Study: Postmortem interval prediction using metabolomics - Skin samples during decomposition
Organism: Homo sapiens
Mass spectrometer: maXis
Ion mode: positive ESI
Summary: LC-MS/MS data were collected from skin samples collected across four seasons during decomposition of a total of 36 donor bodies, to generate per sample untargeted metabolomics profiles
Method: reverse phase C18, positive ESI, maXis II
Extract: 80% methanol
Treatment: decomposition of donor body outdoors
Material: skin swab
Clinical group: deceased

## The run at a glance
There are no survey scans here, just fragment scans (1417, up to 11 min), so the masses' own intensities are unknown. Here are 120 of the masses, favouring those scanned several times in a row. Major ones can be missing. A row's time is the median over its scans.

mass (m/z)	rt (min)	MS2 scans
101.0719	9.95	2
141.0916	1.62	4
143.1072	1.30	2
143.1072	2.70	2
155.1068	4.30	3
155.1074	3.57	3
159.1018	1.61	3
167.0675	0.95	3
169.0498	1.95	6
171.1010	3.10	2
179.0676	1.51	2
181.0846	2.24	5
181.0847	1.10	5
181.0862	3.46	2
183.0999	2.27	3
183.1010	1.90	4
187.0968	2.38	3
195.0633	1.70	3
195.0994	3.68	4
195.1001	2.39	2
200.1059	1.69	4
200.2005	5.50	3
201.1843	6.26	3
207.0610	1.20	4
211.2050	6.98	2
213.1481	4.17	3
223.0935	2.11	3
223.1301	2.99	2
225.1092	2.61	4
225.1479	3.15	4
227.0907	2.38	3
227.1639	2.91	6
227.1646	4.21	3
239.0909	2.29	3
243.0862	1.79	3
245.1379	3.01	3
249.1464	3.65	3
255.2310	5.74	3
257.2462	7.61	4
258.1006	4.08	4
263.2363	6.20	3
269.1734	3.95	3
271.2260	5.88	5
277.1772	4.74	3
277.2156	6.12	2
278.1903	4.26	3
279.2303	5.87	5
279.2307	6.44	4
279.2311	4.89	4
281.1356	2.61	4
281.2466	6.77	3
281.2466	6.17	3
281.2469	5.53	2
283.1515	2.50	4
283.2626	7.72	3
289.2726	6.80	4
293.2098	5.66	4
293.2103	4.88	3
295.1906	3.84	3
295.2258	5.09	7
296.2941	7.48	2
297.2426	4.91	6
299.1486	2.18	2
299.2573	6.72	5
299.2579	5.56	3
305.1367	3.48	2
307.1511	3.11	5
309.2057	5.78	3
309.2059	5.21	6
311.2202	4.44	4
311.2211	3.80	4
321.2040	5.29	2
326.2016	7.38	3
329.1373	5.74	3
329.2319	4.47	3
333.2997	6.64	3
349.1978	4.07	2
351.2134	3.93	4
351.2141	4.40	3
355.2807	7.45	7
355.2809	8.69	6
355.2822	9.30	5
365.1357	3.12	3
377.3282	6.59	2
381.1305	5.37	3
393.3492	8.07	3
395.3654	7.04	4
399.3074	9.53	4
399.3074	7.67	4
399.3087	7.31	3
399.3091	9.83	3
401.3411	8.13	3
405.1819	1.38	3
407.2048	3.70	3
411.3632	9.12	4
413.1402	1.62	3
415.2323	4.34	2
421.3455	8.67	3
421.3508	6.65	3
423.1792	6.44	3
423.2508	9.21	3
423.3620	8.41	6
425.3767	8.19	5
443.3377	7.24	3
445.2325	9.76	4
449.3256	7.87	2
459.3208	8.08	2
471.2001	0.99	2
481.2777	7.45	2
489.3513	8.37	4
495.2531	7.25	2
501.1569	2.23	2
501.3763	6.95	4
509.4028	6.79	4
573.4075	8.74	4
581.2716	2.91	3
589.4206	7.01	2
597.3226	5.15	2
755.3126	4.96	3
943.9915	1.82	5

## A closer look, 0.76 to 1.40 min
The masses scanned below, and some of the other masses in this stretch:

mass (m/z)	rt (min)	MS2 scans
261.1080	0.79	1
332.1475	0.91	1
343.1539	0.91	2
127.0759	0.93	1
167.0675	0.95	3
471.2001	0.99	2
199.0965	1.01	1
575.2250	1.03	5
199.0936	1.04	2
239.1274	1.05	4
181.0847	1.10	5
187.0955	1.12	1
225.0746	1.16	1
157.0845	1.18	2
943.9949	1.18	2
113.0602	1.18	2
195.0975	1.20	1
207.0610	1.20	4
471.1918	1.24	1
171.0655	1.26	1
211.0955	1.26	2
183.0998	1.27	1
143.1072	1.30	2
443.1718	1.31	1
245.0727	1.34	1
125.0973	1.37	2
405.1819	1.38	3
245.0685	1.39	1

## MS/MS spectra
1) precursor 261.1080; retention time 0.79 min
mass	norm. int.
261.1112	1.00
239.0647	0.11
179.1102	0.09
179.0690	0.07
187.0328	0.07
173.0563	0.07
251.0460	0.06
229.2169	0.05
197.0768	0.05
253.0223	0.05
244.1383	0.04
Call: Ion formula probably C13H18NaO4+. This ion alone may not settle the call.

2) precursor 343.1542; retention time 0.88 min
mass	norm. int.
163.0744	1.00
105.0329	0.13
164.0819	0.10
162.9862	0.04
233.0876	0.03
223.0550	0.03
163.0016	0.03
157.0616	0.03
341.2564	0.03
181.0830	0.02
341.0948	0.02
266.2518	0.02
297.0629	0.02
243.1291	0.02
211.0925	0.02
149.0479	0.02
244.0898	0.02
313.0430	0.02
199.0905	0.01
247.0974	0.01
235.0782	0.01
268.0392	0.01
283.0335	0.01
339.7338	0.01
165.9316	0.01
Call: [M+H]+ of C20H22O5; best candidate, uncertain: Di(propylene glycol) dibenzoate, CC(COCC(C)OC(=O)c1ccccc1)OC(=O)c1ccccc1. Estimated probability 0.59. Likely class: Benzene and substituted derivatives.
Chance of each structure for C20H22O5 [M+H]+: 0.59 Di(propylene glycol) dibenzoate, CC(COCC(C)OC(=O)c1ccccc1)OC(=O)c1ccccc1 | 0.11 2-(2-benzoyloxypropoxy)propyl benzoate, CC(COC(=O)c1ccccc1)OCC(C)OC(=O)c1ccccc1 | 0.10 3-(3-benzoyloxypropoxy)propyl benzoate, O=C(OCCCOCCCOC(=O)c1ccccc1)c1ccccc1 | 0.09 2-(1-benzoyloxypropan-2-yloxy)propyl benzoate, CC(COC(=O)c1ccccc1)OC(C)COC(=O)c1ccccc1 | 0.11 other
Fragment ions: 105.0329 C7H5O+ | 163.0744 C10H11O2+

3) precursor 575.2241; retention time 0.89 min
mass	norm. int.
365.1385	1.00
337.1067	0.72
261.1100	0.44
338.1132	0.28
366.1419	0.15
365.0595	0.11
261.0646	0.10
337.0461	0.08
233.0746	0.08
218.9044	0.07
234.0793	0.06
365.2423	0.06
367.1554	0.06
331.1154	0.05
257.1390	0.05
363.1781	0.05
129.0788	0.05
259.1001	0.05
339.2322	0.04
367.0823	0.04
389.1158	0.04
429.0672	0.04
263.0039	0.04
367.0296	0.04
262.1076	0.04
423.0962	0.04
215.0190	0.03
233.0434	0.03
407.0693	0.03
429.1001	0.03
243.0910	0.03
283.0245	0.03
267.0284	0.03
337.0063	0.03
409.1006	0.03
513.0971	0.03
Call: Likely formula C31H36O9 ([M+Na]+, ion C31H36NaO9+). Estimated probability 0.76.
Fragment ions: 259.1001 C8H19O9+ | 365.0595 C18H14NaO7+

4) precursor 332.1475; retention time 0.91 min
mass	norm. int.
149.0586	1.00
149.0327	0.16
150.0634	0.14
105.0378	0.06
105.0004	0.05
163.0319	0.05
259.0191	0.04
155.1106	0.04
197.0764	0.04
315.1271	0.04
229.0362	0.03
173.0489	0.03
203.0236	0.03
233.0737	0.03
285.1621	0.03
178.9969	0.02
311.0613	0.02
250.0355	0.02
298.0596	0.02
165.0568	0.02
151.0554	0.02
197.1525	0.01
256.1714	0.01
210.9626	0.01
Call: Likely formula C18H18O5 ([M+NH4]+, ion C18H22NO5+). A better scan would help confirm this. Estimated probability 0.71.
Chance of each structure for C18H18O5 [M+NH4]+: 0.32 Diethylene glycol dibenzoate, O=C(OCCOCCOC(=O)c1ccccc1)c1ccccc1 | 0.68 other
Fragment ions: 149.0586 C9H9O2+

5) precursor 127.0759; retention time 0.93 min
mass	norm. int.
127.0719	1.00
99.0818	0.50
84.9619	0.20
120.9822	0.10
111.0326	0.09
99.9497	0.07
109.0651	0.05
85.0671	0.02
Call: Losses from the precursor: H2O to 109.0651, CO to 99.0818. No confident formula. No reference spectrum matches.

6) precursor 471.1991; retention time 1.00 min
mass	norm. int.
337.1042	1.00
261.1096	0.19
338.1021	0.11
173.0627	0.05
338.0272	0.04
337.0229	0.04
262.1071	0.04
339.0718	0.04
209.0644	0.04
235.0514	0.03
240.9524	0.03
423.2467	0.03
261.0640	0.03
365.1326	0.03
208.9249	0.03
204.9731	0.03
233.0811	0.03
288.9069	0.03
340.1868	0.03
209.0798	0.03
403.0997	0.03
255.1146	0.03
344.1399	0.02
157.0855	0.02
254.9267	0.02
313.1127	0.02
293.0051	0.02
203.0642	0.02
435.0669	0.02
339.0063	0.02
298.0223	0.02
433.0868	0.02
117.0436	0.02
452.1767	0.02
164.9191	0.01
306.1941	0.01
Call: Likely formula C24H32O8 ([M+Na]+, ion C24H32NaO8+). A better scan would help confirm this. Estimated probability 0.75.
Fragment ions: 337.1042 C18H18NaO5+

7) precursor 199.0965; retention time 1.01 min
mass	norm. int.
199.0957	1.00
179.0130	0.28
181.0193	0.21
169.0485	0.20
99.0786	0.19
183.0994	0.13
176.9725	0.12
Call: Ion formula C10H15O4+; adduct and structure open. A better scan would help confirm this.

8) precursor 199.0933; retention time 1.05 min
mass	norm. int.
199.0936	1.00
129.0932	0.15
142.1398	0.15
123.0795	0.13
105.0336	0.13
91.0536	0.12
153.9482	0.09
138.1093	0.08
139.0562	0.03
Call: Ion formula C8H16NaO4+; adduct and structure open. This ion alone may not settle the call.

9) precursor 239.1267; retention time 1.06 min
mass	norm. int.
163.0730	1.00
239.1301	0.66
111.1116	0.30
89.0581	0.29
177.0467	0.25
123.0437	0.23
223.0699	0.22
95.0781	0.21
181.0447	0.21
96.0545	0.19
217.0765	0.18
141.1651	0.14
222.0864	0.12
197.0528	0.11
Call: Ion formula C13H19O4+; adduct and structure open. A better scan would help confirm this. Some main peaks are unassigned, so the spectrum may be mixed.

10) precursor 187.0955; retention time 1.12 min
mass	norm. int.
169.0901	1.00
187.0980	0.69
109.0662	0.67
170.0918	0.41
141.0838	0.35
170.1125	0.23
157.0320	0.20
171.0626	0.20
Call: Ion formula probably C9H15O4+. A better scan would help confirm this. Some main peaks are unassigned, so the spectrum may be mixed.

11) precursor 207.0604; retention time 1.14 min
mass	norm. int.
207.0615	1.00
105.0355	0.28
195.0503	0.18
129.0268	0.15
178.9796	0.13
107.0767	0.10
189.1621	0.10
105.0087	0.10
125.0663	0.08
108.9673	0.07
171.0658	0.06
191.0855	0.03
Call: Ion formula probably C9H12NaO4+. A better scan would help confirm this.

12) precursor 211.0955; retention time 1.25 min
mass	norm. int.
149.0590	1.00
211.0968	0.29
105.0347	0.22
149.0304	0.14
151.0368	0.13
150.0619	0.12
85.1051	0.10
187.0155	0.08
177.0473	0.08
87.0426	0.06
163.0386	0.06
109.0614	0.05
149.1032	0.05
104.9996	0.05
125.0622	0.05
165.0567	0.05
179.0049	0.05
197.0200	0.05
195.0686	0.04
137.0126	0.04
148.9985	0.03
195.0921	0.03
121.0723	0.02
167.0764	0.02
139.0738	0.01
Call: [M+H]+ of C11H14O4, probably 2-(2-Hydroxyethoxy)ethyl benzoate, O=C(OCCOCCO)c1ccccc1. Estimated probability 0.76. Likely class: Benzene and substituted derivatives. A better scan would help confirm this.
Chance of each structure for C11H14O4 [M+H]+: 0.76 2-(2-Hydroxyethoxy)ethyl benzoate, O=C(OCCOCCO)c1ccccc1 | 0.24 other
Fragment ions: 87.0426 C4H7O2+ | 105.0347 C7H5O+ benzoyl | 149.0590 C9H9O2+ | 163.0386 C9H7O3+ | 211.0968 precursor

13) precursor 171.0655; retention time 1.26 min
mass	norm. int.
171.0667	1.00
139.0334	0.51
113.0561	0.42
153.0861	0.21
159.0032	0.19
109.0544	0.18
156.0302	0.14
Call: Ion formula probably C8H11O4+. A better scan would help confirm this. Some main peaks are unassigned, so the spectrum may be mixed.

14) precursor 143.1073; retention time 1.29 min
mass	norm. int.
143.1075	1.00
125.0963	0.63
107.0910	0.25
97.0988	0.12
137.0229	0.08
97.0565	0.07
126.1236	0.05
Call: Likely formula C8H14O2 ([M+H]+, ion C8H15O2+). A better scan would help confirm this. Estimated probability 0.90.
Chance of each structure for C8H14O2 [M+H]+: 0.19 gamma-Octanolactone, CCCCC1CCC(=O)O1 | 0.07 CCCC1CCCC(=O)O1 | 0.74 other
Fragment ions: 125.0963 C8H13O+ | 143.1075 precursor

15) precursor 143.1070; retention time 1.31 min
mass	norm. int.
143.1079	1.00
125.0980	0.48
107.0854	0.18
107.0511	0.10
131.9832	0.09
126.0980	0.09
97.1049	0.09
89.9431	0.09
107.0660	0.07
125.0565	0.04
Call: Likely formula C8H14O2 ([M+H]+, ion C8H15O2+). A better scan would help confirm this. Estimated probability 0.91.
Chance of each structure for C8H14O2 [M+H]+: 0.09 gamma-Octanolactone, CCCCC1CCC(=O)O1 | 0.04 3,6-Octanedione, CCC(=O)CCC(=O)CC | 0.03 6-methylheptane-2,5-dione, CC(=O)CCC(=O)C(C)C | 0.03 3-methylheptane-2,6-dione, CC(=O)CCC(C)C(C)=O | 0.03 2,5-Octanedione, CCCC(=O)CCC(C)=O | 0.78 other
Fragment ions: 107.0854 C8H11+ | 125.0980 C8H13O+ | 143.1079 precursor

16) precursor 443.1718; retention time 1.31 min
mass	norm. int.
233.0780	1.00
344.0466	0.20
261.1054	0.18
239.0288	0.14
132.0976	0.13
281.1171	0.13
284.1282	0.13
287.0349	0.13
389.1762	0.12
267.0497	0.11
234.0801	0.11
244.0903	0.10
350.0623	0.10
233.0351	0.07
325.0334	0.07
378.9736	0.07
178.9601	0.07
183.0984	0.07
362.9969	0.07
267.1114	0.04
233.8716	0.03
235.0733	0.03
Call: Ion formula probably C22H28NaO8+. A better scan would help confirm this. Estimated probability 0.79.
Fragment ions: 183.0984 C8H16NaO3+ | 233.0780 C11H14NaO4+

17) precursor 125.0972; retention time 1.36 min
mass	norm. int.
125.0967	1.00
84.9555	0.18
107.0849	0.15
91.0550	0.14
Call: Ion formula probably C8H13O+. A better scan would help confirm this. Estimated probability 0.77.
Chance of each structure for C8H12O [M+H]+: 0.06 1-(3-methylcyclopent-2-en-1-yl)ethanone, CC(=O)C1C=C(C)CC1 | 0.06 CC(=O)C1=C(C)CCC1 | 0.06 1-(3-methylcyclopent-3-en-1-yl)ethanone, CC(=O)C1CC=C(C)C1 | 0.82 other
Fragment ions: 91.0550 C7H7+ | 107.0849 C8H11+ | 125.0967 precursor

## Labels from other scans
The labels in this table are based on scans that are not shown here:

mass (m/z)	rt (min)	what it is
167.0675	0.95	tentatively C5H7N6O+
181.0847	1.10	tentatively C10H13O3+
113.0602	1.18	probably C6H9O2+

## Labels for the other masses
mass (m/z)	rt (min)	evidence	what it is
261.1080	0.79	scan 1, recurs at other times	tentatively C13H18NaO4+ (perhaps background, or a peak's tail)
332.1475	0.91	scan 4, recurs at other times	probably C18H18O5 [M+NH4]+ (perhaps background, or a peak's tail)
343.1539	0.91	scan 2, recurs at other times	tentatively Di(propylene glycol) dibenzoate, C20H22O5 [M+H]+, usually a lab contaminant (perhaps background, or a peak's tail)
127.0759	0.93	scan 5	no label
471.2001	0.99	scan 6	probably C24H32O8 [M+Na]+
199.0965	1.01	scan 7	probably C10H15O4+
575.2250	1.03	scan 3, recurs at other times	probably C31H36O9 [M+Na]+ (perhaps background, or a peak's tail)
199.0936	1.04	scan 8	probably C8H16NaO4+
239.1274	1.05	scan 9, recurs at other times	probably C13H19O4+ (the spectrum may be mixed) (perhaps background, or a peak's tail)
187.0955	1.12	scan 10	tentatively C9H15O4+ (the spectrum may be mixed)
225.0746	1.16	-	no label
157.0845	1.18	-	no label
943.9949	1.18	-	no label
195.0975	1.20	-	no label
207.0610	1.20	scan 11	tentatively C9H12NaO4+
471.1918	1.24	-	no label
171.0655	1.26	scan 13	tentatively C8H11O4+ (the spectrum may be mixed)
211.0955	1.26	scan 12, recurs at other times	likely 2-(2-Hydroxyethoxy)ethyl benzoate, C11H14O4 [M+H]+, usually a lab contaminant (perhaps background, or a peak's tail)
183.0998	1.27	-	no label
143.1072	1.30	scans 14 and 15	probably C8H14O2 [M+H]+
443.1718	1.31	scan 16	tentatively C22H28NaO8+
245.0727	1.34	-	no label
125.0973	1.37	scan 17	tentatively C8H13O+
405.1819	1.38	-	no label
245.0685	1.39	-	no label